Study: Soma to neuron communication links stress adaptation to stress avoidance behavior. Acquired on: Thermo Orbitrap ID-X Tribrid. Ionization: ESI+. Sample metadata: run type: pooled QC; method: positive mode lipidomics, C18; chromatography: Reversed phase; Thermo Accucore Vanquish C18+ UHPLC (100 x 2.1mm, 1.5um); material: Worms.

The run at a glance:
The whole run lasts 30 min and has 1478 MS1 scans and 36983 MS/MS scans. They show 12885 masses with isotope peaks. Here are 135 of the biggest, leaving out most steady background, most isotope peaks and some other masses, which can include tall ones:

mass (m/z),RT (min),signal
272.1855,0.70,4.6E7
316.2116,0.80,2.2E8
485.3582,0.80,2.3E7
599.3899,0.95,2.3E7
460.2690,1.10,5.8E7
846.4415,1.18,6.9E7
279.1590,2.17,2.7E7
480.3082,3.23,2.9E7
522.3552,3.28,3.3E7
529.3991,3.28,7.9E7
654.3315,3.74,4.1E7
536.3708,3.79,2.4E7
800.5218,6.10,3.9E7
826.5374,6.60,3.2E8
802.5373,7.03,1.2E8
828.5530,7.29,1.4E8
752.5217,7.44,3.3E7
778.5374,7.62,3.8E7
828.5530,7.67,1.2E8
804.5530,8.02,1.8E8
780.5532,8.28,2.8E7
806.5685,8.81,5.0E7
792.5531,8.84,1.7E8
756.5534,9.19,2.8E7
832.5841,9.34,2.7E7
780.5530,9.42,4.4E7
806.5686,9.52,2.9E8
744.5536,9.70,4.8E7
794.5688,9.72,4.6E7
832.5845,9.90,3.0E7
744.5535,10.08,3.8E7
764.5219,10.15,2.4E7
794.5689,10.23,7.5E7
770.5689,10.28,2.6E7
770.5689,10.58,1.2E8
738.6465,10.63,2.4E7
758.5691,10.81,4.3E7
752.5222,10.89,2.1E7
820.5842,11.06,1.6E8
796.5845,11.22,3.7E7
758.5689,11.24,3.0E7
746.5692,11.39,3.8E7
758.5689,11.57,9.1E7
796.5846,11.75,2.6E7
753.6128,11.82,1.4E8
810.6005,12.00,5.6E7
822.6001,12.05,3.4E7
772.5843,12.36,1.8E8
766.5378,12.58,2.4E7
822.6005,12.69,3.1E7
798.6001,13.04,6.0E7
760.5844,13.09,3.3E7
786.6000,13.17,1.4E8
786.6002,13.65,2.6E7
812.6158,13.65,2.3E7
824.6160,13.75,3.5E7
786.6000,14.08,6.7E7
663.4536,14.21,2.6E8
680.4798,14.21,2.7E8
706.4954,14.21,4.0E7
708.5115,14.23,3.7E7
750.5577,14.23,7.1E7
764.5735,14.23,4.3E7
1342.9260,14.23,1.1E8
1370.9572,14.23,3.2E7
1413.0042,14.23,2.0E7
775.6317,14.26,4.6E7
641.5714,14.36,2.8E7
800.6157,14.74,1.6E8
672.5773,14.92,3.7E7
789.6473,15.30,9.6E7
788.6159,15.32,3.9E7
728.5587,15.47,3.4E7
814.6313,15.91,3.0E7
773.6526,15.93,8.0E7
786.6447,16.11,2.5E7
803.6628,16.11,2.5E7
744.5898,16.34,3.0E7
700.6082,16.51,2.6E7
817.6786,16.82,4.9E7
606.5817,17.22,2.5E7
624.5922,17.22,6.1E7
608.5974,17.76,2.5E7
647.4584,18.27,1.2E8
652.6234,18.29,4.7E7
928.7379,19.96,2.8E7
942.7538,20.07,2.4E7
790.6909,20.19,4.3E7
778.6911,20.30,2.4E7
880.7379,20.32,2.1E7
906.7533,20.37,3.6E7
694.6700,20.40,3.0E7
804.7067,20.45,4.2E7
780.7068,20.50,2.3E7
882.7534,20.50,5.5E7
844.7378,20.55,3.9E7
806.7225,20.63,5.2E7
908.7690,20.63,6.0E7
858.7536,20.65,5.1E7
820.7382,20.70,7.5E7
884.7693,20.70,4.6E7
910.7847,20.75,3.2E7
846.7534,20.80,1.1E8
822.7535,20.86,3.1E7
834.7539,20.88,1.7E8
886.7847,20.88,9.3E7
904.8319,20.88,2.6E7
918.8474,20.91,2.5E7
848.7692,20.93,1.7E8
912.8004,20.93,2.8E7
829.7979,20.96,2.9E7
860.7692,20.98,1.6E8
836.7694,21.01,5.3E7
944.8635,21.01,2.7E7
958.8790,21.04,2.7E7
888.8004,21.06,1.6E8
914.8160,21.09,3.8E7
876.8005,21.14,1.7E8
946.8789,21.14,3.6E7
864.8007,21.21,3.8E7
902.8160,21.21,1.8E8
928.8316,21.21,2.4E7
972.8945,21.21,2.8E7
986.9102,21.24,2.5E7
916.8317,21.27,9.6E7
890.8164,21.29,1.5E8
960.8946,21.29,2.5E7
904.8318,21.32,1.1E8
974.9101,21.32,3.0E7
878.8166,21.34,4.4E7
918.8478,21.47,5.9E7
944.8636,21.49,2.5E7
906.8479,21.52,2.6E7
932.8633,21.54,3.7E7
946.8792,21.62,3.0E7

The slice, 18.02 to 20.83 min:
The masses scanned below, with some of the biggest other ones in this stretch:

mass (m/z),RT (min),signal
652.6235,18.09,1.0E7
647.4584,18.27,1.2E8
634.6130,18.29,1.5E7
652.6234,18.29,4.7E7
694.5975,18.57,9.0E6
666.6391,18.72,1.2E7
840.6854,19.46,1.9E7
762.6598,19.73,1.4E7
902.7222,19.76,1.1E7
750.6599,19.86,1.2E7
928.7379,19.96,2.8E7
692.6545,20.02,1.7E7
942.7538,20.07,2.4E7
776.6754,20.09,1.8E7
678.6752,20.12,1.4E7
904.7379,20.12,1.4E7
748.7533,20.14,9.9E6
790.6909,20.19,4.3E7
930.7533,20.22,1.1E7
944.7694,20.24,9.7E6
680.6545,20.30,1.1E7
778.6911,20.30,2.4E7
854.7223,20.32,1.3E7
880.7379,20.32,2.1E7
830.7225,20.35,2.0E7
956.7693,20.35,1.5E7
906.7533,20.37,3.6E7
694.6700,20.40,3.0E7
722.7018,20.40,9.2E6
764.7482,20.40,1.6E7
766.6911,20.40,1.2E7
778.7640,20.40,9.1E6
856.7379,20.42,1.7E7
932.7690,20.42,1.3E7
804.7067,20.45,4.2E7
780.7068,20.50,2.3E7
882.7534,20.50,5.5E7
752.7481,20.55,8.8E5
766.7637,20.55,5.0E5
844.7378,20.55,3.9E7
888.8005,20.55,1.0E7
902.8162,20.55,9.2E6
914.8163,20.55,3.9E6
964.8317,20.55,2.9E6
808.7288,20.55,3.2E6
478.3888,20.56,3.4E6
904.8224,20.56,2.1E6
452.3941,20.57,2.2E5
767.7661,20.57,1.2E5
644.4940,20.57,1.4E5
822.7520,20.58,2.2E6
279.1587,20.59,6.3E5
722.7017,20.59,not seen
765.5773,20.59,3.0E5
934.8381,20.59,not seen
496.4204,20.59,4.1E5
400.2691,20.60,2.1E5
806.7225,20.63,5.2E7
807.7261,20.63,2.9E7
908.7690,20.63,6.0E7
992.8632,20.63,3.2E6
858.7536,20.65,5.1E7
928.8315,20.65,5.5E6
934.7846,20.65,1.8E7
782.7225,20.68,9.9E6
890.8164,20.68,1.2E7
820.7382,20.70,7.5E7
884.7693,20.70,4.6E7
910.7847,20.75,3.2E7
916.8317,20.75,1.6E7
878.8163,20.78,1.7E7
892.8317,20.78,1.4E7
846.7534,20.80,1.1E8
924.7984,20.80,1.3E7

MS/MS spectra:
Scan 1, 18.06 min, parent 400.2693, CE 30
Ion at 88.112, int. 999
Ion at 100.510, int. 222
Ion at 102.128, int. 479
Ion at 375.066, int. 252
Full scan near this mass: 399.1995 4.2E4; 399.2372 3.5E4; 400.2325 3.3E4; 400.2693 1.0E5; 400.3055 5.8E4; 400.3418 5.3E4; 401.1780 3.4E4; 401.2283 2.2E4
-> Best ion formula, uncertain: C21H38NO6+. This ion alone may not settle the call. The spectrum may be mixed.
Annotated peaks: 88.112 = C5H14N+; 102.128 = C6H16N+

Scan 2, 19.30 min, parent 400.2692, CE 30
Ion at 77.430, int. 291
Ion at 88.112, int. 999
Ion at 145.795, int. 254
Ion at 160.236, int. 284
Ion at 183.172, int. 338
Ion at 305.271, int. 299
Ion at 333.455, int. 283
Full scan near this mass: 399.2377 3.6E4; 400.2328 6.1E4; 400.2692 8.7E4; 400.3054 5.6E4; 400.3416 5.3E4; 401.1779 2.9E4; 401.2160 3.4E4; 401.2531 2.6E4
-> Best ion formula, uncertain: C21H38NO6+. This scan alone may not settle the call. Much of the strong signal is not assigned to this ion. The spectrum may be mixed.

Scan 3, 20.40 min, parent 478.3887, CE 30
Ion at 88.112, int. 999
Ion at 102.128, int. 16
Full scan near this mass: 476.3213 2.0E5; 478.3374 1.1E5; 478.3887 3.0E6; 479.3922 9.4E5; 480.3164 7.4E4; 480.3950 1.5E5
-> Ion formula C29H52NO4+; adduct and structure open.
Annotated peaks: 88.112 = C5H14N+

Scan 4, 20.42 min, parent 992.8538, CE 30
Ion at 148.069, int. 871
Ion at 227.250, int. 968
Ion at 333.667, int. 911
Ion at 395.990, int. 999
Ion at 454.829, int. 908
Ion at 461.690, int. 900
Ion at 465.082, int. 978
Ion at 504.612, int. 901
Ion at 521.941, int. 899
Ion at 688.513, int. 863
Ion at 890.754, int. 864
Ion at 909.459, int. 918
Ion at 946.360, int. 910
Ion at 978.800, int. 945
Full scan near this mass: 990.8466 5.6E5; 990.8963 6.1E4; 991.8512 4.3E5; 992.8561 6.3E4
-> Best ion formula, uncertain: C64H112NO6+. What was isolated is the M+2 isotope of that ion.

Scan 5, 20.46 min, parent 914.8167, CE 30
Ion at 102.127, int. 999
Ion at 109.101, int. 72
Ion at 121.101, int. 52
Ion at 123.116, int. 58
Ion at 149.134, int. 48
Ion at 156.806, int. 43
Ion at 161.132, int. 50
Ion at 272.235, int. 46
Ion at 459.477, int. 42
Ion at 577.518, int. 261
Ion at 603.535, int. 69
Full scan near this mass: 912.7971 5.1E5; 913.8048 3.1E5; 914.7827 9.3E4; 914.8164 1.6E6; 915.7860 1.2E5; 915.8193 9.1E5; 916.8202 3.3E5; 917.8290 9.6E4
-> Ion formula C58H108NO6+; adduct and structure open.
Annotated peaks: 109.101 = C8H13+; 121.101 = C9H13+; 123.116 = C9H15+; 161.132 = C12H17+; 577.518 = C37H69O4+; 603.535 = C39H71O4+

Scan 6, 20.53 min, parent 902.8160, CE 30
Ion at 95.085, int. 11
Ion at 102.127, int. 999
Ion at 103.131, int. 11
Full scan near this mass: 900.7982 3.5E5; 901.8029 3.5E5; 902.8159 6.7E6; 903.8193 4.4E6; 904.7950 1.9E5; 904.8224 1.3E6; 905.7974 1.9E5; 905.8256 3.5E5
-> Ion formula C57H108NO6+; adduct and structure open.

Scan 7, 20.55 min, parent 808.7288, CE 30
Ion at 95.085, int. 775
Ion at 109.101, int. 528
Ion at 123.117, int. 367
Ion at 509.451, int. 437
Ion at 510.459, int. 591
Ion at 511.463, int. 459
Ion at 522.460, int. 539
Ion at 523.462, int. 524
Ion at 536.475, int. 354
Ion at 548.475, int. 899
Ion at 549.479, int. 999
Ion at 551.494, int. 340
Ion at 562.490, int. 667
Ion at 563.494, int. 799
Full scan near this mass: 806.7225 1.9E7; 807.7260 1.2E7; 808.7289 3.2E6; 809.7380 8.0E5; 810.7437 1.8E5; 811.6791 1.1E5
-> Best ion formula, uncertain: C50H96NO6+. What was isolated is the M+2 isotope of that ion.

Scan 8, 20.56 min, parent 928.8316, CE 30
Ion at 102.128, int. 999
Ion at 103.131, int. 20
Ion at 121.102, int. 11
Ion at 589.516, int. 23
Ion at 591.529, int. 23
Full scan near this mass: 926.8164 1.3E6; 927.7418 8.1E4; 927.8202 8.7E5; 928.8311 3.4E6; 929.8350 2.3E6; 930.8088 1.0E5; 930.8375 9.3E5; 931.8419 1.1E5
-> Best ion formula, uncertain: C59H110NO6+.

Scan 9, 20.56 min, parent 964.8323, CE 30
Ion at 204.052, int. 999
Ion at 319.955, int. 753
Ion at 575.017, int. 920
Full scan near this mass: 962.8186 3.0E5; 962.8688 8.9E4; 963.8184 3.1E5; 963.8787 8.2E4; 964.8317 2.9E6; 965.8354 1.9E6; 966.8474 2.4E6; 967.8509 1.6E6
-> Best ion formula, uncertain: C62H110NO6+.

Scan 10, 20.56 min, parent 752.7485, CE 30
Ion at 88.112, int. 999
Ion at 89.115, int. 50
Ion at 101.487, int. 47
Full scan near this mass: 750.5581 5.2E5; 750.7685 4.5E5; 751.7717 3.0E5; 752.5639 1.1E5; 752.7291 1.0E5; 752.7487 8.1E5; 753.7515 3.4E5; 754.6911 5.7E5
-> Best ion formula, uncertain: C48H98NO4+.

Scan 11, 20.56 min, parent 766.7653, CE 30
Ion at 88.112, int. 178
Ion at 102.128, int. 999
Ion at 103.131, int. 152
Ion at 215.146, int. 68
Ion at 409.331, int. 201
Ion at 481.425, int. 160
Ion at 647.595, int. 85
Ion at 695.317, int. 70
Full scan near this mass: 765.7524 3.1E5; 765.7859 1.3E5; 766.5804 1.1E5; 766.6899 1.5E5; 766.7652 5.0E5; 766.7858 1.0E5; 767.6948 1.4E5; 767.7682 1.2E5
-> Low-mass fragments fit 102.128 C6H16N+, 88.112 C5H14N+.

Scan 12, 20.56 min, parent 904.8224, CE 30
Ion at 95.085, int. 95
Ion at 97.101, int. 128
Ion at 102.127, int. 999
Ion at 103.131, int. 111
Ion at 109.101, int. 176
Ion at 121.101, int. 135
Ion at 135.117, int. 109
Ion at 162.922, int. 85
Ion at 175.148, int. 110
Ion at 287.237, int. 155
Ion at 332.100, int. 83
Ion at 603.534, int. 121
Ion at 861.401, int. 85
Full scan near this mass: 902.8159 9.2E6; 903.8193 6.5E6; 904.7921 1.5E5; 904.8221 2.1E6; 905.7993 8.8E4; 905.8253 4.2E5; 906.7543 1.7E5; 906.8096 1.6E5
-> Best ion formula, uncertain: C57H108NO6+. What was isolated is the M+2 isotope of that ion.

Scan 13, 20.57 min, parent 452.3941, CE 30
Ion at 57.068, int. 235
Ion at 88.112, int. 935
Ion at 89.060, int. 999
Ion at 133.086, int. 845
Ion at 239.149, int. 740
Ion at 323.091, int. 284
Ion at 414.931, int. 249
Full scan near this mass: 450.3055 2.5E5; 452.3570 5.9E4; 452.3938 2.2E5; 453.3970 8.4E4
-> Best ion formula, uncertain: C24H54NO6+. Class: Organooxygen compounds.
Annotated peaks: 239.149 = C10H23O6+

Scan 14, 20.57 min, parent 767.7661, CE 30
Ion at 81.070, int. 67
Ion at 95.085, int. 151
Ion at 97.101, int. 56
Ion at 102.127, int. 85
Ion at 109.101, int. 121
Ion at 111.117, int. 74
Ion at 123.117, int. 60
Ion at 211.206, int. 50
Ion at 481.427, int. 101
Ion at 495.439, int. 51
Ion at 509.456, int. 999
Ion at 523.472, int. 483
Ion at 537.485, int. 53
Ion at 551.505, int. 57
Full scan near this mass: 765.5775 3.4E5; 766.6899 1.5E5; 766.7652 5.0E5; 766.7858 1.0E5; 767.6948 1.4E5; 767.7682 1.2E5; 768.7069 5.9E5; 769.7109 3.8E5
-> Low-mass fragments fit 111.117 C8H15+, 109.101 C8H13+, 102.127 C6H16N+, 97.101 C7H13+, 95.085 C7H11+, 81.070 C6H9+. The spectrum may be mixed.

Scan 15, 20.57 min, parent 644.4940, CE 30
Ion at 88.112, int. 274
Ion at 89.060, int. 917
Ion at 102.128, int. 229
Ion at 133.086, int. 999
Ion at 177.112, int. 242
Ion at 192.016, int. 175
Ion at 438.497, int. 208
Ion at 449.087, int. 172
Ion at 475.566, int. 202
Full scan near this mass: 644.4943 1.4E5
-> Ion formula C32H70NO11+; adduct and structure open. Class: Organooxygen compounds.
Annotated peaks: 89.060 = C4H9O2+; 133.086 = C6H13O3+; 177.112 = C8H17O4+

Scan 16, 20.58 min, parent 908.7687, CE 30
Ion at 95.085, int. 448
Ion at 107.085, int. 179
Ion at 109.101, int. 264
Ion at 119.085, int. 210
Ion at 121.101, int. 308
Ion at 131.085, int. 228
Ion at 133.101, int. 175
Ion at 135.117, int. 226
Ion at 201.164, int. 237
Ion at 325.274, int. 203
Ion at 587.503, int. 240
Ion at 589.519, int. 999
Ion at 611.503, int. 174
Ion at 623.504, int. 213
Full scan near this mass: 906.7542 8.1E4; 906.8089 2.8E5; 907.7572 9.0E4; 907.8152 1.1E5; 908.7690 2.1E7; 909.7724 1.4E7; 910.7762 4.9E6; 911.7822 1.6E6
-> Level 3: TG 55:7 | C58H98O6 | [M+NH4]+.
Annotated peaks: 95.085 = C7H11+; 107.085 = C8H11+; 109.101 = C8H13+; 119.085 = C9H11+; 121.101 = C9H13+; 131.085 = C10H11+; 133.101 = C10H13+; 135.117 = C10H15+; 201.164 = C15H21+; 325.274 = C20H37O3+; 587.503 = C38H67O4+; 589.519 = C38H69O4+; 611.503 = C40H67O4+; 623.504 = C41H67O4+

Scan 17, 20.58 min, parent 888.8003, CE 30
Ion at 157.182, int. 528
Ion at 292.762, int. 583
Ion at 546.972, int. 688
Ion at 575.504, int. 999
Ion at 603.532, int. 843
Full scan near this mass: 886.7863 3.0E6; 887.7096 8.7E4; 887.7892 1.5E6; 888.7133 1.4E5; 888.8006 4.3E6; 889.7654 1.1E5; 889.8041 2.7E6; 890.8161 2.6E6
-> Best ion formula, uncertain: C56H106NO6+. Class: Glycerolipids.
Annotated peaks: 575.504 = C37H67O4+; 603.532 = C39H71O4+

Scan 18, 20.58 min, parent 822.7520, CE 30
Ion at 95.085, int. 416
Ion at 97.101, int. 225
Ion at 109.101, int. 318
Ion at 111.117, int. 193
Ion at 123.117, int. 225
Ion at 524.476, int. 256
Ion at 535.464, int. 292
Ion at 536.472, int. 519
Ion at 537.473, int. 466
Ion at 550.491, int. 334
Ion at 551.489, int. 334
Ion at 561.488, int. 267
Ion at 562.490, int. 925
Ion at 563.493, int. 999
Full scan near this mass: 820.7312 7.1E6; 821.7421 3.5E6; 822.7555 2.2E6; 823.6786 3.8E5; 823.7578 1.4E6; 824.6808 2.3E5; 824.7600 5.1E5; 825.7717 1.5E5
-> Low-mass fragments fit 111.117 C8H15+, 109.101 C8H13+, 97.101 C7H13+, 95.085 C7H11+.

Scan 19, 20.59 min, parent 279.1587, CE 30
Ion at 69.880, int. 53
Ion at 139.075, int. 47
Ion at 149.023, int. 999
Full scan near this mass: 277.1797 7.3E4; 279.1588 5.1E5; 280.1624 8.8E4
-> Ion C16H23O4+, likely [M+H]+ of C16H22O4; structure open. Class: Benzene and substituted derivatives.
Chance of each structure for C16H22O4 [M+H]+: 26% Dibutyl phthalate, CCCCOC(=O)c1ccccc1C(=O)OCCCC; 6% Diisobutyl phthalate, CC(C)COC(=O)c1ccccc1C(=O)OCC(C)C; 5% Octyl hydrogen phthalate, CCCCCCCCOC(=O)c1ccccc1C(=O)O; 63% not listed
Annotated peaks: 139.075 = C8H11O2+; 149.023 = C8H5O3+

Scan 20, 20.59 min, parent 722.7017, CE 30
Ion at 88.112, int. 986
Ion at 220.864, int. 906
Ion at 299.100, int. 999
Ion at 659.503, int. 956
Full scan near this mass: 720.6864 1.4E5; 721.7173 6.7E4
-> Best ion formula, uncertain: C46H92NO4+. This scan alone may not settle the call. Much of the strong signal is not assigned to this ion.

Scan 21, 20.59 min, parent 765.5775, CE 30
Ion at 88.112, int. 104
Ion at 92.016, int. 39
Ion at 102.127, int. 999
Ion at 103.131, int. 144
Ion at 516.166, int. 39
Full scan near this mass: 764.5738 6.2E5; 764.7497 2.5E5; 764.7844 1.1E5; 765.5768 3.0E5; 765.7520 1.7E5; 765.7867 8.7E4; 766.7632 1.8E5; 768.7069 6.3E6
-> Low-mass fragments fit 102.127 C6H16N+, 88.112 C5H14N+. The spectrum may be mixed.

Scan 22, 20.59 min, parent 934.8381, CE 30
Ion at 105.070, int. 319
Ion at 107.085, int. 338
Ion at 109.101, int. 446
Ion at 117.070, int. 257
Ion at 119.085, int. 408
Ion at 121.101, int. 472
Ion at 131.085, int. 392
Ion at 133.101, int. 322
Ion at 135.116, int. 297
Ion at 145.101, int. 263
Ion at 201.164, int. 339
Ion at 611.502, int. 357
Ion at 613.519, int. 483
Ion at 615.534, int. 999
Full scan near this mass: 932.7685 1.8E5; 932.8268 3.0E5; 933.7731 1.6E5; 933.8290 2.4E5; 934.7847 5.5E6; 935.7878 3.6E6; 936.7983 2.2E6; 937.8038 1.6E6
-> Low-mass fragments fit 145.101 C11H13+, 135.116 C10H15+, 133.101 C10H13+, 131.085 C10H11+, 121.101 C9H13+, 119.085 C9H11+, 117.070 C9H9+, 109.101 C8H13+, 107.085 C8H11+, 105.070 C8H9+.

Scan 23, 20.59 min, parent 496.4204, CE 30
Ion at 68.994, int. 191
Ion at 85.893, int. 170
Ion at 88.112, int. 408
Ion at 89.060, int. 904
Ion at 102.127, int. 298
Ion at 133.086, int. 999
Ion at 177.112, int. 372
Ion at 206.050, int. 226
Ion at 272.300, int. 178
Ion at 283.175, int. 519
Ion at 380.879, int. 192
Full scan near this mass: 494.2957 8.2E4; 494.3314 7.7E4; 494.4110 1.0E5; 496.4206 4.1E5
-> Best ion formula, uncertain: C26H58NO7+.
Annotated peaks: 283.175 = C12H27O7+

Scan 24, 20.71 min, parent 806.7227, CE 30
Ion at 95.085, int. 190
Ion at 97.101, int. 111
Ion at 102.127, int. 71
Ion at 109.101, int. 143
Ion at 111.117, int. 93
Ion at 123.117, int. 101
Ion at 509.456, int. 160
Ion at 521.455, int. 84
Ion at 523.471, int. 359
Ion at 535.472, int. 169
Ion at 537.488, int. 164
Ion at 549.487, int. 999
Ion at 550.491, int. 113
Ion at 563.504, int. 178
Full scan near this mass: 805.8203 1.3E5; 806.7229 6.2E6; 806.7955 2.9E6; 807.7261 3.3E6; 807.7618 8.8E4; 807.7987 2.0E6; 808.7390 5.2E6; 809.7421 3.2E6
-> Ion formula C50H96NO6+; adduct and structure open. Class: Glycerolipids.
Annotated peaks: 95.085 = C7H11+; 97.101 = C7H13+; 109.101 = C8H13+; 111.117 = C8H15+; 123.117 = C9H15+; 509.456 = C32H61O4+; 521.455 = C33H61O4+; 523.471 = C33H63O4+; 535.472 = C34H63O4+; 537.488 = C34H65O4+; 549.487 = C35H65O4+; 563.504 = C36H67O4+

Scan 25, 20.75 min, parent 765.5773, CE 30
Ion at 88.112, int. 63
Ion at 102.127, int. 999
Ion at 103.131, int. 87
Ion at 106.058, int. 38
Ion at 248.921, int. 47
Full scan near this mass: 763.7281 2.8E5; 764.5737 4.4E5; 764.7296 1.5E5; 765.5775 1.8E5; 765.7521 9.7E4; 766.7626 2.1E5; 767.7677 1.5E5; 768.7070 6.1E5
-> Low-mass fragments fit 102.127 C6H16N+, 88.112 C5H14N+.

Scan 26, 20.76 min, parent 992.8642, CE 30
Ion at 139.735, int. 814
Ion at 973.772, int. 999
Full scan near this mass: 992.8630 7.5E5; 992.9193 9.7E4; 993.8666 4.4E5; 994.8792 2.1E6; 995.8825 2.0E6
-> Ion formula C64H114NO6+; adduct and structure open. This scan alone may not settle the call. Much of the strong signal is not assigned to this ion.

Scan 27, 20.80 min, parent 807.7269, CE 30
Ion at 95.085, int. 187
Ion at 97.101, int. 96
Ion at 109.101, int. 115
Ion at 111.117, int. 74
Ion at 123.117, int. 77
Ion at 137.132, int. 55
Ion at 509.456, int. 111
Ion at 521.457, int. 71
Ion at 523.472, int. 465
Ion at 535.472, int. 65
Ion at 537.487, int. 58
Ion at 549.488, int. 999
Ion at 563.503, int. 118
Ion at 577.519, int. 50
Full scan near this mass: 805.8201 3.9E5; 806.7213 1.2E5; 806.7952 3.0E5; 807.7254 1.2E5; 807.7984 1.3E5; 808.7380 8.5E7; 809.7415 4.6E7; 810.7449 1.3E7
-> Best ion formula, uncertain: C50H96NO6+. The spectrum may be mixed.

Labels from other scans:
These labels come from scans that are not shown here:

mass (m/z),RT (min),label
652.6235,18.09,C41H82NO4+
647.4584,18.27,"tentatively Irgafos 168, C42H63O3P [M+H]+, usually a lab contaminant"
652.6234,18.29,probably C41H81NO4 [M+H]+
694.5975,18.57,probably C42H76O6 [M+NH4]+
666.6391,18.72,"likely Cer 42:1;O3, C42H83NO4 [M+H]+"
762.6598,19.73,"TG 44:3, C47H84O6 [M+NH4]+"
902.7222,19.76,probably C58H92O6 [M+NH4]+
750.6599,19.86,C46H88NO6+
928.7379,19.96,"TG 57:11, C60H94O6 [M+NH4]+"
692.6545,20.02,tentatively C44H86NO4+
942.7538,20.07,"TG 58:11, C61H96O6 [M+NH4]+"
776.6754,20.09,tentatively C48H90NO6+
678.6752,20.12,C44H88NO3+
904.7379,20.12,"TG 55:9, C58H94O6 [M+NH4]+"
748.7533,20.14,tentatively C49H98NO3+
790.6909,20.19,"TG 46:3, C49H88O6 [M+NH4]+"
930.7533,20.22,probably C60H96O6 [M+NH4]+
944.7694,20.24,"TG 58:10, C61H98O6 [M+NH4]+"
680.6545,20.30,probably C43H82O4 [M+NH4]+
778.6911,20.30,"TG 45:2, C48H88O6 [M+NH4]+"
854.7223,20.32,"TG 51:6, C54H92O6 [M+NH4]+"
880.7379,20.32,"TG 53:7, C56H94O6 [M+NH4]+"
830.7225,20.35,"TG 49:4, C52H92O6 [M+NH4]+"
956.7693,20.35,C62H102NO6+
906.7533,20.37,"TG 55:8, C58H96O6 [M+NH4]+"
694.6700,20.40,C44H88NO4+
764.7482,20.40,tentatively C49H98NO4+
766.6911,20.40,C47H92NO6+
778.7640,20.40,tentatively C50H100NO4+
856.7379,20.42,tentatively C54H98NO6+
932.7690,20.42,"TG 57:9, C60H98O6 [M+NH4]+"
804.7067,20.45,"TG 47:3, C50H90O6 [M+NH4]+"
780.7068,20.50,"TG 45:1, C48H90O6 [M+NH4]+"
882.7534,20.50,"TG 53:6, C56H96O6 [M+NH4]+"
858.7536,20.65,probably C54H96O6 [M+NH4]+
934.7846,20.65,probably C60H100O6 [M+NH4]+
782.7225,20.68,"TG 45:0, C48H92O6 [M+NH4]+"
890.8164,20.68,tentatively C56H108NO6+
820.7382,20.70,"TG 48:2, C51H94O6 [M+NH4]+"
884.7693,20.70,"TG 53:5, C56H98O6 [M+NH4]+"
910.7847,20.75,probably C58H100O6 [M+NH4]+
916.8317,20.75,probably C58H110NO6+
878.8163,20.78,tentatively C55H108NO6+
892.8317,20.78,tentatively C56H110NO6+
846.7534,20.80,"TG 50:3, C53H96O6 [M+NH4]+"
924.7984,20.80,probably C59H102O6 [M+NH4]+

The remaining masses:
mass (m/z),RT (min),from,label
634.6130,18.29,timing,probably [M+H-H2O]+ of the molecule that gives 652.6234 (C41H81NO4)
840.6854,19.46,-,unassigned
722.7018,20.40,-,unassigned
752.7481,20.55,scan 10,tentatively C48H98NO4+
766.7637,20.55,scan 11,unassigned
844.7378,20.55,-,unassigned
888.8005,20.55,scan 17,tentatively C56H106NO6+
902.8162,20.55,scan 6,C57H108NO6+
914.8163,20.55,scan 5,C58H108NO6+
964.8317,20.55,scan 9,tentatively C62H110NO6+
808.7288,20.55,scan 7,perhaps an isotope peak of C50H96NO6+
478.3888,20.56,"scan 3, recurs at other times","C29H52NO4+ (perhaps background, or a peak's tail)"
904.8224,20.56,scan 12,perhaps an isotope peak of C57H108NO6+
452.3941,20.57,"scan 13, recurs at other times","tentatively C24H54NO6+ (perhaps background, or a peak's tail)"
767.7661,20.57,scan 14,unassigned
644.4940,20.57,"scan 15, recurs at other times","C32H70NO11+ (perhaps background, or a peak's tail)"
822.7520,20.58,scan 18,unassigned
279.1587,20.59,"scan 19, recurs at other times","probably C16H22O4 [M+H]+ (perhaps background, or a peak's tail)"
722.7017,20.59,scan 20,"tentatively C46H92NO4+ (the spectrum may be mixed) (not in the survey scan, so doubtful)"
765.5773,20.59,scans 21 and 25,unassigned
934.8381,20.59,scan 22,unassigned
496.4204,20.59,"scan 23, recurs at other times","tentatively C26H58NO7+ (perhaps background, or a peak's tail)"
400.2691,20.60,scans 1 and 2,tentatively C21H38NO6+ (the spectrum may be mixed)
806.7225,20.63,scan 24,C50H96NO6+
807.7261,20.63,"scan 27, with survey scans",probably an isotope peak of 806.7225
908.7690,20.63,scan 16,"TG 55:7, C58H98O6 [M+NH4]+"
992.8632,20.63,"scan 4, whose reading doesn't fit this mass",unassigned
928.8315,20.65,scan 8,tentatively C59H110NO6+

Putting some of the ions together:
- At 18.29 min, 2 masses probably come from one molecule, C41H81NO4: 652.6234 [M+H]+ and 634.6130 [M+H-H2O]+.